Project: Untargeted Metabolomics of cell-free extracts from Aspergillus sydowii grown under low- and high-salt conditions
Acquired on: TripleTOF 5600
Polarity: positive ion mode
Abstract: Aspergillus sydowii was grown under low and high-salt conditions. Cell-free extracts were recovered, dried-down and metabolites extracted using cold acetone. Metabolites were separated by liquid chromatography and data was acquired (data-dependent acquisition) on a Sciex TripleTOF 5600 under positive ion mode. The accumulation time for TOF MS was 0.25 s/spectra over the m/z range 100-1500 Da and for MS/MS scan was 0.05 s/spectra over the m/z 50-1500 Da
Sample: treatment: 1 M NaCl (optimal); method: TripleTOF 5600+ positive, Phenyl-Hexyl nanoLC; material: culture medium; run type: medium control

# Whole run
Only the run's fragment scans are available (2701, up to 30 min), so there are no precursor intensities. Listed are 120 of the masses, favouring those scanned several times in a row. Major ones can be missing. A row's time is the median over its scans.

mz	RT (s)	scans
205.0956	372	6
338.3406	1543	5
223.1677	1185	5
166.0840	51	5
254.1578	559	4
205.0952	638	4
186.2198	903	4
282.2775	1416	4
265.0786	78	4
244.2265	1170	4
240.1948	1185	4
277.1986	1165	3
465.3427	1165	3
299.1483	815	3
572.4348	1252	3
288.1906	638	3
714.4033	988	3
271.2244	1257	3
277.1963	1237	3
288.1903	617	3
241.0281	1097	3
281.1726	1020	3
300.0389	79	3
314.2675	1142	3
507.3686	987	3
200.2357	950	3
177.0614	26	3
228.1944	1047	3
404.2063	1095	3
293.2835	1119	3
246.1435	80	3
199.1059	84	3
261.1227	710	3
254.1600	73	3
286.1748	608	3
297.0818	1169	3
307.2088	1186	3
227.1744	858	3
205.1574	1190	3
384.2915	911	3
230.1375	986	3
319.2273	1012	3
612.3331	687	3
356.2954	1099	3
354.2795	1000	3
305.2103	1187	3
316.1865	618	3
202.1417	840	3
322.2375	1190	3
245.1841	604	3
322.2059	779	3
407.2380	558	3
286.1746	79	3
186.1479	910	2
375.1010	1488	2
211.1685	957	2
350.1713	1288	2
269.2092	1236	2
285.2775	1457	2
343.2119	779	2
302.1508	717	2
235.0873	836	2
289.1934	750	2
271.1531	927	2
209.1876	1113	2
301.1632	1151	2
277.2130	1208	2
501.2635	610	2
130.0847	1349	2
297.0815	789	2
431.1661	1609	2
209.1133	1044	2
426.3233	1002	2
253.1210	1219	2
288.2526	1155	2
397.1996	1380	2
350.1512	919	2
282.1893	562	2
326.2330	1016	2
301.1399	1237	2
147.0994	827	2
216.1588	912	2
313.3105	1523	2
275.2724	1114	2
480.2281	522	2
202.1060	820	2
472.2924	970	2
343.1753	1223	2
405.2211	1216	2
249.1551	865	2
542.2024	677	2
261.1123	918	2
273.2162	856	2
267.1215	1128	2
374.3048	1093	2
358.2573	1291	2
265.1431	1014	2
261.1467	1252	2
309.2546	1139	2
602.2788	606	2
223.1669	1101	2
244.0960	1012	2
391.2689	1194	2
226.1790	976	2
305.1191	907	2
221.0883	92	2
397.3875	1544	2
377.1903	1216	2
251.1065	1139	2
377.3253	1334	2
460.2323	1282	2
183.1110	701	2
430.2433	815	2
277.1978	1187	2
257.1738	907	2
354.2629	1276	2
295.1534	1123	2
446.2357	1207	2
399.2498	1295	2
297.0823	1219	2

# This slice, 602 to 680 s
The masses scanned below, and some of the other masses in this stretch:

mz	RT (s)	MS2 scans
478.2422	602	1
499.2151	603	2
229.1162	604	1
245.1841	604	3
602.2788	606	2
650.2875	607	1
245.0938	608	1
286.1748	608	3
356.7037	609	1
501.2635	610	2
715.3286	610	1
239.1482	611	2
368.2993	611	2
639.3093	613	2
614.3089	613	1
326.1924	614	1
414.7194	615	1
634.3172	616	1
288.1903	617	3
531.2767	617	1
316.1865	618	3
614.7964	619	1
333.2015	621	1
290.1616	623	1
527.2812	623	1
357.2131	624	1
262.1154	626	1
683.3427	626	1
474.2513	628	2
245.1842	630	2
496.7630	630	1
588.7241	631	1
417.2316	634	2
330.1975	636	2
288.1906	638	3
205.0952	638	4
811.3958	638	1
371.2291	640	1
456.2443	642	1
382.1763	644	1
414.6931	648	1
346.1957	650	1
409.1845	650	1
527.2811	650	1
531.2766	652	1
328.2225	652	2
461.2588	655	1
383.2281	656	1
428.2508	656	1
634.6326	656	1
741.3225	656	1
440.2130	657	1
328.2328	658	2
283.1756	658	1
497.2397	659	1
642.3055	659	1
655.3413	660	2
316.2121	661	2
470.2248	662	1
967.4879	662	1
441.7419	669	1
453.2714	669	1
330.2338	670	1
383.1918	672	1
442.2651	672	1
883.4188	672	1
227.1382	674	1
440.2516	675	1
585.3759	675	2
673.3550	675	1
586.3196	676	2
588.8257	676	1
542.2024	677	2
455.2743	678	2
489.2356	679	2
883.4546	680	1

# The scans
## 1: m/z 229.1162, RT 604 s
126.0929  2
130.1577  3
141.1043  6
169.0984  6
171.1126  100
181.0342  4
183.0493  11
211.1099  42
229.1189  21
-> C10H17N2O4+; most likely C10H16N2O4 as [M+H]+. No structure assigned. Estimated probability 0.93.
Peak assignments:
141.1043: C7H13N2O+
169.0984: C8H13N2O2+
171.1126: C8H15N2O2+
211.1099: C10H15N2O3+
229.1189: C10H17N2O4+ precursor

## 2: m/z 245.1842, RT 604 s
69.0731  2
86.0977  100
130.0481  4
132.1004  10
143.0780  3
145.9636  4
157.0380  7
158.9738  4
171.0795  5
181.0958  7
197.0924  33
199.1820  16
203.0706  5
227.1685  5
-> Best ion formula, uncertain: C12H25N2O3+. This scan alone may not settle the call. Estimated probability 0.70.
Peak assignments:
86.0977: C5H12N+
199.1820: C11H23N2O+
Candidates for C12H24N2O3 [M+H]+, with the chance of each:
8% H-Leu-Ile-OH, CCC(C)C(NC(=O)C(N)CC(C)C)C(=O)O
5% Leucylleucine, CC(C)CC(N)C(=O)NC(CC(C)C)C(=O)O
3% H-Ile-Leu-OH, CCC(C)C(N)C(=O)NC(CC(C)C)C(=O)O
84% none of these

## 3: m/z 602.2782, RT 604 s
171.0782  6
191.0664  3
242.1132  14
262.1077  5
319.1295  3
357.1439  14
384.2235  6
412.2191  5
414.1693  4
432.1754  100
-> C24H40N7O11+; most likely C24H39N7O11 as [M+H]+. No structure assigned. This scan alone may not settle the call. Estimated probability 0.89.
Peak assignments:
171.0782: C7H11N2O3+

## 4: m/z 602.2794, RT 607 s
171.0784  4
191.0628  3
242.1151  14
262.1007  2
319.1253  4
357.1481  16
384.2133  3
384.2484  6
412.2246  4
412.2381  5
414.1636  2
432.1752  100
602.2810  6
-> C24H40N7O11+; most likely C24H39N7O11 as [M+H]+. No structure assigned. This scan alone may not settle the call. Estimated probability 0.80.
Peak assignments:
171.0784: C7H11N2O3+
357.1481: C12H25N2O10+
602.2810: C24H40N7O11+ precursor

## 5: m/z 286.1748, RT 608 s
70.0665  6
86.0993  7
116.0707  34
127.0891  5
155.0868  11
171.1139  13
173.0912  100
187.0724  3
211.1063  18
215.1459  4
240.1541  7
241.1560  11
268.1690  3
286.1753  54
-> C13H24N3O4+; most likely C13H23N3O4 as [M+H]+. No structure assigned. Estimated probability 0.95.
Peak assignments:
70.0665: C4H8N+
116.0707: C5H10NO2+
127.0891: C6H11N2O+
155.0868: C12H11+
171.1139: C8H15N2O2+
173.0912: C7H13N2O3+
211.1063: C10H15N2O3+
241.1560: C12H21N2O3+
286.1753: C13H24N3O4+ precursor
Candidates for C13H23N3O4 [M+H]+, with the chance of each:
9% Ile-Gly-Pro, CCC(C)C(N)C(=O)NCC(=O)N1CCCC1C(=O)O
6% CC(C)CC(N)C(=O)NCC(=O)N1CCCC1C(=O)O
85% none of these

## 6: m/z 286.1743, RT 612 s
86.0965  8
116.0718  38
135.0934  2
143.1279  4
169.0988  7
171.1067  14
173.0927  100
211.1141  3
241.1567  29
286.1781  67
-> C13H24N3O4+; most likely C13H23N3O4 as [M+H]+. No structure assigned. Estimated probability 0.77.
Peak assignments:
86.0965: C5H12N+
116.0718: C5H10NO2+
169.0988: C8H13N2O2+
173.0927: C7H13N2O3+
241.1567: C12H21N2O3+
286.1781: C13H24N3O4+ precursor
Candidates for C13H23N3O4 [M+H]+, with the chance of each:
34% CC(C)CC(N)C(=O)NCC(=O)N1CCCC1C(=O)O
19% Ile-Gly-Pro, CCC(C)C(N)C(=O)NCC(=O)N1CCCC1C(=O)O
7% Ile-Pro-Gly, CCC(C)C(N)C(=O)N1CCCC1C(=O)NCC(=O)O
5% Leu-Pro-Gly, CC(C)CC(N)C(=O)N1CCCC1C(=O)NCC(=O)O
35% none of these

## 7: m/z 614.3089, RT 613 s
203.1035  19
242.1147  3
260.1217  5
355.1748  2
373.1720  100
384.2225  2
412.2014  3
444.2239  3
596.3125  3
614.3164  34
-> C26H44N7O10+; most likely C26H43N7O10 as [M+H]+. No structure assigned. Estimated probability 0.94. Class: Polypeptides.

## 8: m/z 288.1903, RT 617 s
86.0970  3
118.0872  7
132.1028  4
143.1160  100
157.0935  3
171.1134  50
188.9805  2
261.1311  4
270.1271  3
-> C13H26N3O4+; most likely C13H25N3O4 as [M+H]+. No structure assigned. Much of the strong signal is not assigned to this ion.

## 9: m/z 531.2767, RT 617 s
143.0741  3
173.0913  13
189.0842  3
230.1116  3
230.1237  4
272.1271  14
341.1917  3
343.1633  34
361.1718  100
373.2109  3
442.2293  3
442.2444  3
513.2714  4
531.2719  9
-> C22H39N6O9+; most likely C22H38N6O9 as [M+H]+. No structure assigned. Estimated probability 0.86.
Peak assignments:
513.2714: C22H37N6O8+

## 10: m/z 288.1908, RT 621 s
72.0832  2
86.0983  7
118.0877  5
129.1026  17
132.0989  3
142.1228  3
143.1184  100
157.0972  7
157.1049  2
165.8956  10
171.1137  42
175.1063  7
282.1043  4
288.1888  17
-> C13H26N3O4+; most likely C13H25N3O4 as [M+H]+. No structure assigned. Estimated probability 0.97.
Peak assignments:
86.0983: C5H12N+
118.0877: C5H12NO2+
129.1026: C6H13N2O+
143.1184: C7H15N2O+
157.0972: C7H13N2O2+
171.1137: C8H15N2O2+
Candidates for C13H25N3O4 [M+H]+, with the chance of each:
23% Gly-Ile-Val, CCC(C)C(NC(=O)CN)C(=O)NC(C(=O)O)C(C)C
7% Gly-Leu-Val, CC(C)CC(NC(=O)CN)C(=O)NC(C(=O)O)C(C)C
70% none of these

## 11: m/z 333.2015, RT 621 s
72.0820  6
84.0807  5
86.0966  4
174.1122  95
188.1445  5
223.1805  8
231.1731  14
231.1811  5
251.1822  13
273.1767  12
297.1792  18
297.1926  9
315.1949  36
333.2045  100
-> Best ion formula, uncertain: C15H29N2O6+. Estimated probability 0.74.
Peak assignments:
72.0820: C4H10N+
84.0807: C5H10N+
174.1122: C8H16NO3+
188.1445: C13H18N+
223.1805: C13H23N2O+
231.1731: C11H23N2O3+
297.1792: C15H25N2O4+
315.1949: C15H27N2O5+
333.2045: C15H29N2O6+ precursor

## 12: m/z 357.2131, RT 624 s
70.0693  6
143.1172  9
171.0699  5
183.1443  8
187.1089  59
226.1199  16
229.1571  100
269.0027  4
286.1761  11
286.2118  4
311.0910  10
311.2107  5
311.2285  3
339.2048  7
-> Best ion formula, uncertain: C16H29N4O5+. Estimated probability 0.58.
Peak assignments:
143.1172: C7H15N2O+
187.1089: C8H15N2O3+
226.1199: C10H16N3O3+
229.1571: C11H21N2O3+
286.1761: C13H24N3O4+
286.2118: C14H28N3O3+
311.2107: C15H27N4O3+
339.2048: C16H27N4O4+
Candidates for C16H28N4O5 [M+H]+, with the chance of each:
21% Gln-Pro-Ile, CCC(C)C(NC(=O)C1CCCN1C(=O)C(N)CCC(N)=O)C(=O)O
5% CCC(C)C(NC(=O)C1CCCN1C(=O)CNC(=O)C(C)N)C(=O)O
74% none of these

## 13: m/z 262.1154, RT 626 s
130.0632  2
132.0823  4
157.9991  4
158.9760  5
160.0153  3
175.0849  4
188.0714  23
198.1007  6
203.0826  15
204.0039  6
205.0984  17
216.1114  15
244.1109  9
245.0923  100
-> [M+H]+ of C13H15N3O3; probably Glycyl-tryptophan, NCC(=O)NC(Cc1c[nH]c2ccccc12)C(=O)O or a near isomer. Estimated probability 0.71.
Peak assignments:
188.0714: C11H10NO2+
203.0826: C11H11N2O2+
205.0984: C11H13N2O2+
244.1109: C13H14N3O2+
245.0923: C13H13N2O3+

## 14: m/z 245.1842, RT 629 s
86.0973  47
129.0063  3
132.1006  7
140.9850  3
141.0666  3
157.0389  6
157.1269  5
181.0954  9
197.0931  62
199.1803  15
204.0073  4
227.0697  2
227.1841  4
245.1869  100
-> Best ion formula, uncertain: C12H25N2O3+. This scan alone may not settle the call.

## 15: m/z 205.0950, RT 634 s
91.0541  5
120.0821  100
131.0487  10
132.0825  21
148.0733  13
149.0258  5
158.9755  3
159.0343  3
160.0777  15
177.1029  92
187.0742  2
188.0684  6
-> C11H13N2O2+; most likely C11H12N2O2 as [M+H]+. No structure assigned. Estimated probability 0.98.
Peak assignments:
91.0541: C7H7+
120.0821: C8H10N+
131.0487: C9H7O+
132.0825: C9H10N+
160.0777: C10H10NO+
177.1029: C10H13N2O+
Candidates for C11H12N2O2 [M+H]+, with the chance of each:
8% O=C1CNC(=O)C(Cc2ccccc2)N1
4% 3-methyl-3-phenylpiperazine-2,6-dione, CC1(c2ccccc2)NCC(=O)NC1=O
88% none of these

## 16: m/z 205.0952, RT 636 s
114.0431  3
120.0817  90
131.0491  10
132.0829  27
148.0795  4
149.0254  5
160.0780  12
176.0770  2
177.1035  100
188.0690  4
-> C11H13N2O2+; most likely C11H12N2O2 as [M+H]+. No structure assigned. Estimated probability 0.98.
Peak assignments:
120.0817: C8H10N+
131.0491: C9H7O+
132.0829: C9H10N+
160.0780: C10H10NO+
177.1035: C10H13N2O+
Candidates for C11H12N2O2 [M+H]+, with the chance of each:
8% O=C1CNC(=O)C(Cc2ccccc2)N1
4% 3-methyl-3-phenylpiperazine-2,6-dione, CC1(c2ccccc2)NCC(=O)NC1=O
88% none of these

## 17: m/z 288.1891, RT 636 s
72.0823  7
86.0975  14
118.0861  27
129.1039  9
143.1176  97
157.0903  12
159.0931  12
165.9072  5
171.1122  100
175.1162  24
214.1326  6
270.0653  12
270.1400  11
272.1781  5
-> C13H26N3O4+; most likely C13H25N3O4 as [M+H]+. No structure assigned. This scan alone may not settle the call. Estimated probability 0.72.
Peak assignments:
72.0823: C4H10N+
86.0975: C5H12N+
118.0861: C5H12NO2+
129.1039: C6H13N2O+
143.1176: C7H15N2O+
159.0931: C10H11N2+
171.1122: C8H15N2O2+

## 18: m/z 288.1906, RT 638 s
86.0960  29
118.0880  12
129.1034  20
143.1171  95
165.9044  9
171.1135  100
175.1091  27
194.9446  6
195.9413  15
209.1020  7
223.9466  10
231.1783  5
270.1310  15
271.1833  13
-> C13H26N3O4+; most likely C13H25N3O4 as [M+H]+. No structure assigned. Estimated probability 0.73.
Peak assignments:
86.0960: C5H12N+
118.0880: C5H12NO2+
129.1034: C6H13N2O+
143.1171: C7H15N2O+
171.1135: C8H15N2O2+
175.1091: C7H15N2O3+

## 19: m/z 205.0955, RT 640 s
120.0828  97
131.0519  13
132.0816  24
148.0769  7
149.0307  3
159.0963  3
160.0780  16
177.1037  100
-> C11H13N2O2+; most likely C11H12N2O2 as [M+H]+. No structure assigned. Estimated probability 0.98.
Peak assignments:
120.0828: C8H10N+
132.0816: C9H10N+
148.0769: C9H10NO+
160.0780: C10H10NO+
177.1037: C10H13N2O+
Candidates for C11H12N2O2 [M+H]+, with the chance of each:
8% O=C1CNC(=O)C(Cc2ccccc2)N1
4% 3-methyl-3-phenylpiperazine-2,6-dione, CC1(c2ccccc2)NCC(=O)NC1=O
88% none of these

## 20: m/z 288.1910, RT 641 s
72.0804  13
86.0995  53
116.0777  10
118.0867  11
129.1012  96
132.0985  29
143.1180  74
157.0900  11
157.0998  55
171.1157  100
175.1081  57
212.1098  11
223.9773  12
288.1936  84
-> C13H26N3O4+; most likely C13H25N3O4 as [M+H]+. No structure assigned. Estimated probability 0.96.
Peak assignments:
72.0804: C4H10N+
118.0867: C5H12NO2+
129.1012: C6H13N2O+
143.1180: C7H15N2O+
157.0998: C7H13N2O2+
171.1157: C8H15N2O2+
175.1081: C7H15N2O3+
288.1936: C13H26N3O4+ precursor
Candidates for C13H25N3O4 [M+H]+, with the chance of each:
10% Gly-Val-Leu, CC(C)CC(NC(=O)C(NC(=O)CN)C(C)C)C(=O)O
8% Gly-Leu-Val, CC(C)CC(NC(=O)CN)C(=O)NC(C(=O)O)C(C)C
7% Leu-Gly-Val, CC(C)CC(N)C(=O)NCC(=O)NC(C(=O)O)C(C)C
6% Gly-Ile-Val, CCC(C)C(NC(=O)CN)C(=O)NC(C(=O)O)C(C)C
5% Gly-Val-Ile, CCC(C)C(NC(=O)C(NC(=O)CN)C(C)C)C(=O)O
64% none of these

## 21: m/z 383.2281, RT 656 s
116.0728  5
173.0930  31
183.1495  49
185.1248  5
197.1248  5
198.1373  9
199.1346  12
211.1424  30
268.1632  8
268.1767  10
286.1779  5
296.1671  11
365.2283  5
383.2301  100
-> C18H31N4O5+; most likely C18H30N4O5 as [M+H]+. No structure assigned. Estimated probability 0.81.
Peak assignments:
116.0728: C5H10NO2+
173.0930: C7H13N2O3+
183.1495: C10H19N2O+
197.1248: C5H17N4O4+
199.1346: C11H19O3+
211.1424: C6H19N4O4+
286.1779: C13H24N3O4+
383.2301: C18H31N4O5+ precursor
Candidates for C18H30N4O5 [M+H]+, with the chance of each:
4% CC(C)CC(NC(=O)C1CCCN1)C(=O)NCC(=O)N1CCCC1C(=O)O (in silico)
4% CCC(C)C(NC(=O)C1CCCN1)C(=O)NCC(=O)N1CCCC1C(=O)O (in silico)
3% CCC(C)C(NC(=O)C1CCCN1)C(=O)N1CCCC1C(=O)NCC(=O)O (in silico)
3% CC(C)CC(NC(=O)C1CCCN1)C(=O)N1CCCC1C(=O)NCC(=O)O (in silico)
86% none of these

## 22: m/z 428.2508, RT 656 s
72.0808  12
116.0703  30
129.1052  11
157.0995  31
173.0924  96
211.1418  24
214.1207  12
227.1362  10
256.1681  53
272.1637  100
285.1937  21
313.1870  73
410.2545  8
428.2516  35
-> C19H34N5O6+; most likely C19H33N5O6 as [M+H]+. No structure assigned. Estimated probability 0.98. Class: Polypeptides.
Peak assignments:
72.0808: C4H10N+
116.0703: C5H10NO2+
157.0995: C7H13N2O2+
173.0924: C7H13N2O3+
211.1418: C6H19N4O4+
214.1207: C9H16N3O3+
227.1362: C6H19N4O5+
285.1937: C13H25N4O3+
313.1870: C14H25N4O4+
428.2516: C19H34N5O6+ precursor
Candidates for C19H33N5O6 [M+H]+, with the chance of each:
10% CC(C)C(N)C(=O)NCC(=O)NC(C(=O)NCC(=O)N1CCCC1C(=O)O)C(C)C (in silico)
90% none of these

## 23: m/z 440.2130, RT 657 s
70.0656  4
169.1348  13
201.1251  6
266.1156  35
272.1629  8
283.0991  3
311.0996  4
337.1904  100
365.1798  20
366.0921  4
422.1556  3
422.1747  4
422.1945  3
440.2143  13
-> C19H30N5O7+; most likely C19H29N5O7 as [M+H]+. No structure assigned. Estimated probability 0.93. Class: Polypeptides.
Peak assignments:
70.0656: C4H8N+
169.1348: C9H17N2O+
201.1251: C9H17N2O3+
266.1156: C12H16N3O4+
311.0996: C12H15N4O6+
337.1904: C16H25N4O4+
365.1798: C17H25N4O5+
440.2143: C19H30N5O7+ precursor
Candidates for C19H29N5O7 [M+H]+, with the chance of each:
22% CC(C)C(NC(=O)C1CCCN1C(=O)CNC(=O)C1CCC(=O)N1)C(=O)NCC(=O)O (in silico)
78% none of these

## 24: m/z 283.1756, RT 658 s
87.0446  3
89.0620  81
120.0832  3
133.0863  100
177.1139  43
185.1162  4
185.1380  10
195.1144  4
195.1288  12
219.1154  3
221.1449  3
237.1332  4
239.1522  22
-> C12H26O7, seen as [M+H]+; assigned to Hexaethylene glycol, OCCOCCOCCOCCOCCOCCO. Estimated probability 0.94. Class: Organooxygen compounds.
Peak assignments:
89.0620: C4H9O2+
133.0863: C6H13O3+
177.1139: C8H17O4+
185.1162: C10H17O3+
239.1522: C10H23O6+
Candidates for C12H26O7 [M+H]+, with the chance of each:
94% Hexaethylene glycol, OCCOCCOCCOCCOCCOCCO
6% none of these

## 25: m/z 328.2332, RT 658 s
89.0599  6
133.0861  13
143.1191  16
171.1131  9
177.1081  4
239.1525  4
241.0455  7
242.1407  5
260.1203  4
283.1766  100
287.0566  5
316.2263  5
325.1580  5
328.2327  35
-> Tentatively CCOCCOCCOCCOCCOCCOCCO (C14H30O7, [M+NH4]+). This scan alone may not settle the call. Estimated probability 0.54.
Peak assignments:
89.0599: C4H9O2+
133.0861: C6H13O3+
283.1766: C12H27O7+
328.2327: C14H34NO7+ precursor
Candidates for C14H30O7 [M+NH4]+, with the chance of each:
54% CCOCCOCCOCCOCCOCCOCCO
46% none of these

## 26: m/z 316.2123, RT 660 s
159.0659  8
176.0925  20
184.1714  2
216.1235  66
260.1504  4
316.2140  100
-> Tentatively COC(=O)CCC(=O)OCCN1C(C)(C)CC(O)CC1(C)C (C16H29NO5, [M+H]+). Estimated probability 0.64.
Peak assignments:
159.0659: C7H11O4+
176.0925: C7H14NO4+
216.1235: C10H18NO4+
260.1504: C12H22NO5+
316.2140: C16H30NO5+ precursor
Candidates for C16H29NO5 [M+H]+, with the chance of each:
64% COC(=O)CCC(=O)OCCN1C(C)(C)CC(O)CC1(C)C
6% C=C(CC(=O)OC)OOCCN1C(C)(C)CC(O)CC1(C)C
3% COC(=O)CCC(=O)OCCN1C(C)(C)CCC(O)C1(C)C
27% none of these

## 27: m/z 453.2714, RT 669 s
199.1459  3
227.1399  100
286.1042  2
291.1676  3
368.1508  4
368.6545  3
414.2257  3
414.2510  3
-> The ion is C22H37N4O6+. Estimated probability 1.00.
Peak assignments:
227.1399: C11H19N2O3+

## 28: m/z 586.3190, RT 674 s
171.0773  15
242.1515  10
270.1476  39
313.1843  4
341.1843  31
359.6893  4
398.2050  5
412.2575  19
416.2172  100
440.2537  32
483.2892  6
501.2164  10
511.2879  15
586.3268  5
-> C25H44N7O9+; most likely C25H43N7O9 as [M+H]+. No structure assigned. Estimated probability 0.92.
Peak assignments:
171.0773: C7H11N2O3+
242.1515: C11H20N3O3+
511.2879: C23H39N6O7+
586.3268: C25H44N7O9+ precursor

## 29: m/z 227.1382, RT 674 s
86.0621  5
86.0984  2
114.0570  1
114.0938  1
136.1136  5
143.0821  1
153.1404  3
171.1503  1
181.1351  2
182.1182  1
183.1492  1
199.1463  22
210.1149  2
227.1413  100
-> [M+H]+ of C11H18N2O3; probably cyclo(L-Leu-L-4-Hyp), CC(C)CC1NC(=O)C2CC(O)CN2C1=O or a near isomer. Estimated probability 0.73. Class: Carboxylic acids and derivatives.
Peak assignments:
86.0621: C4H8NO+
86.0984: C5H12N+
114.0570: C5H8NO2+
136.1136: C9H14N+
143.0821: C6H11N2O2+
153.1404: C9H17N2+
181.1351: C10H17N2O+
182.1182: C10H16NO2+
199.1463: C10H19N2O2+
210.1149: C11H16NO3+
227.1413: C11H19N2O3+ precursor
Candidates for C11H18N2O3 [M+H]+, with the chance of each:
46% cyclo(L-Leu-L-4-Hyp), CC(C)CC1NC(=O)C2CC(O)CN2C1=O
4% CCC(C)C1NC(=O)C2CC(O)CN2C1=O
4% CC(C)CC1NC(=O)C2C(O)CCN2C1=O
46% none of these

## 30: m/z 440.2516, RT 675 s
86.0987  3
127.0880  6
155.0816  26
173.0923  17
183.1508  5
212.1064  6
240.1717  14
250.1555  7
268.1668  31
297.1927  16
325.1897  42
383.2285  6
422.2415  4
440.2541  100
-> C20H34N5O6+; most likely C20H33N5O6 as [M+H]+. No structure assigned. Estimated probability 0.92. Class: Polypeptides.
Peak assignments:
86.0987: C5H12N+
127.0880: C6H11N2O+
155.0816: C7H11N2O2+
173.0923: C7H13N2O3+
183.1508: C10H19N2O+
240.1717: C12H22N3O2+
250.1555: C13H20N3O2+
268.1668: C13H22N3O3+
297.1927: C14H25N4O3+
325.1897: C15H25N4O4+
383.2285: C18H31N4O5+
422.2415: C20H32N5O5+
440.2541: C20H34N5O6+ precursor
Candidates for C20H33N5O6 [M+H]+, with the chance of each:
35% CC(C)CC(NC(=O)C1CCCN1C(=O)CN)C(=O)NCC(=O)N1CCCC1C(=O)O
19% CCC(C)C(NC(=O)C1CCCN1C(=O)CN)C(=O)NCC(=O)N1CCCC1C(=O)O
46% none of these

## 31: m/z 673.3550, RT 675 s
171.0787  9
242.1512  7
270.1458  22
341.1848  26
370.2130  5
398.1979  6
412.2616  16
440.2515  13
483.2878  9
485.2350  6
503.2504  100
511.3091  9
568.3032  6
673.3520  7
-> C28H49N8O11+; most likely C28H48N8O11 as [M+H]+. No structure assigned. Estimated probability 0.87.
Peak assignments:
171.0787: C7H11N2O3+
242.1512: C11H20N3O3+
673.3520: C28H49N8O11+ precursor

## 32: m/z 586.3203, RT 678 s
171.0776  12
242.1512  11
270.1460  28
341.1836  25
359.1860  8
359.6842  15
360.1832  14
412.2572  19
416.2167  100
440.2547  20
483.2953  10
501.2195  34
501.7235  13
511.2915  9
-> C25H44N7O9+; most likely C25H43N7O9 as [M+H]+. No structure assigned. This scan alone may not settle the call. Estimated probability 0.89.
Peak assignments:
171.0776: C7H11N2O3+
242.1512: C11H20N3O3+
440.2547: C20H34N5O6+
483.2953: C22H39N6O6+
511.2915: C23H39N6O7+

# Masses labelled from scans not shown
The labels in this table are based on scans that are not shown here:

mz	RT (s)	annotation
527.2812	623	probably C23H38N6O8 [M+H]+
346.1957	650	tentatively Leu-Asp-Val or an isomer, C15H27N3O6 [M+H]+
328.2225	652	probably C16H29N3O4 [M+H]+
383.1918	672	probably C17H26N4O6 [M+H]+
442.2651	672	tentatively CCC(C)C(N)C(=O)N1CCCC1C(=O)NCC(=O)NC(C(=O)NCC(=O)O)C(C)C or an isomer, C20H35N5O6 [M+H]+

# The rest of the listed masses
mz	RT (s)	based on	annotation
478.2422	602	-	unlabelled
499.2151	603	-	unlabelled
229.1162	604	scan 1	probably C10H16N2O4 [M+H]+
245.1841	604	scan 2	tentatively C12H25N2O3+
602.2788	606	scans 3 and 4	probably C24H39N7O11 [M+H]+
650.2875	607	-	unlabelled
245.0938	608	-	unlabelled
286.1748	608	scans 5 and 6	probably C13H23N3O4 [M+H]+
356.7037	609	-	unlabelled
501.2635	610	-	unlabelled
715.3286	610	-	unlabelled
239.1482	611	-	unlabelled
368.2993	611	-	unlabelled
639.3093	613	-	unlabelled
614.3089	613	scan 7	probably C26H43N7O10 [M+H]+
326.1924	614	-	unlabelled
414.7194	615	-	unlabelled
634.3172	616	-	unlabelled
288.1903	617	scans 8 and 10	probably C13H25N3O4 [M+H]+ (the spectrum may be mixed)
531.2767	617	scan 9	probably C22H38N6O9 [M+H]+
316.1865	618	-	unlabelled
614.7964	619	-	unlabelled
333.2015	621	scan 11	tentatively C15H29N2O6+
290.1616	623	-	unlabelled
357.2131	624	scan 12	tentatively C16H29N4O5+
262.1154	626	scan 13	likely Glycyl-tryptophan or an isomer, C13H15N3O3 [M+H]+
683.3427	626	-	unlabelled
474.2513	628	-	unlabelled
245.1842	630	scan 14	tentatively C12H25N2O3+
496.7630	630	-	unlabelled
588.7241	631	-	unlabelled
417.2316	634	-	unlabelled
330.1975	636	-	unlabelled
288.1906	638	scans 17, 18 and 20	probably C13H25N3O4 [M+H]+
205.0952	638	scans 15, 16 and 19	probably C11H12N2O2 [M+H]+
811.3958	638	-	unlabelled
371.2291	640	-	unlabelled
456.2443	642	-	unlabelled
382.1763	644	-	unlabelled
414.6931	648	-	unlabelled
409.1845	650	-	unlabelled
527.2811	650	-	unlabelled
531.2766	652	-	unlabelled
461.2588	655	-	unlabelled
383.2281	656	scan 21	probably C18H30N4O5 [M+H]+
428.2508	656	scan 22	probably C19H33N5O6 [M+H]+
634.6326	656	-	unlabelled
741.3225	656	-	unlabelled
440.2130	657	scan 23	probably C19H29N5O7 [M+H]+
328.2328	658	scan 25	tentatively CCOCCOCCOCCOCCOCCOCCO, C14H30O7 [M+NH4]+, usually a lab contaminant
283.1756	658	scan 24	Hexaethylene glycol, C12H26O7 [M+H]+, usually a lab contaminant
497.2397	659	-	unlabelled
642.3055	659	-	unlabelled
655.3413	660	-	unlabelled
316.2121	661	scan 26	tentatively COC(=O)CCC(=O)OCCN1C(C)(C)CC(O)CC1(C)C, C16H29NO5 [M+H]+, usually a lab contaminant
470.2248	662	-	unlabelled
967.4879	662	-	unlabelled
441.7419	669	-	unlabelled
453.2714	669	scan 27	C22H37N4O6+
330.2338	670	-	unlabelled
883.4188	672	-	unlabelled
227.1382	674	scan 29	likely cyclo(L-Leu-L-4-Hyp) or an isomer, C11H18N2O3 [M+H]+
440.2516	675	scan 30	probably C20H33N5O6 [M+H]+
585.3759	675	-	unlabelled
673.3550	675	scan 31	probably C28H48N8O11 [M+H]+
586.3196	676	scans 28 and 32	probably C25H43N7O9 [M+H]+
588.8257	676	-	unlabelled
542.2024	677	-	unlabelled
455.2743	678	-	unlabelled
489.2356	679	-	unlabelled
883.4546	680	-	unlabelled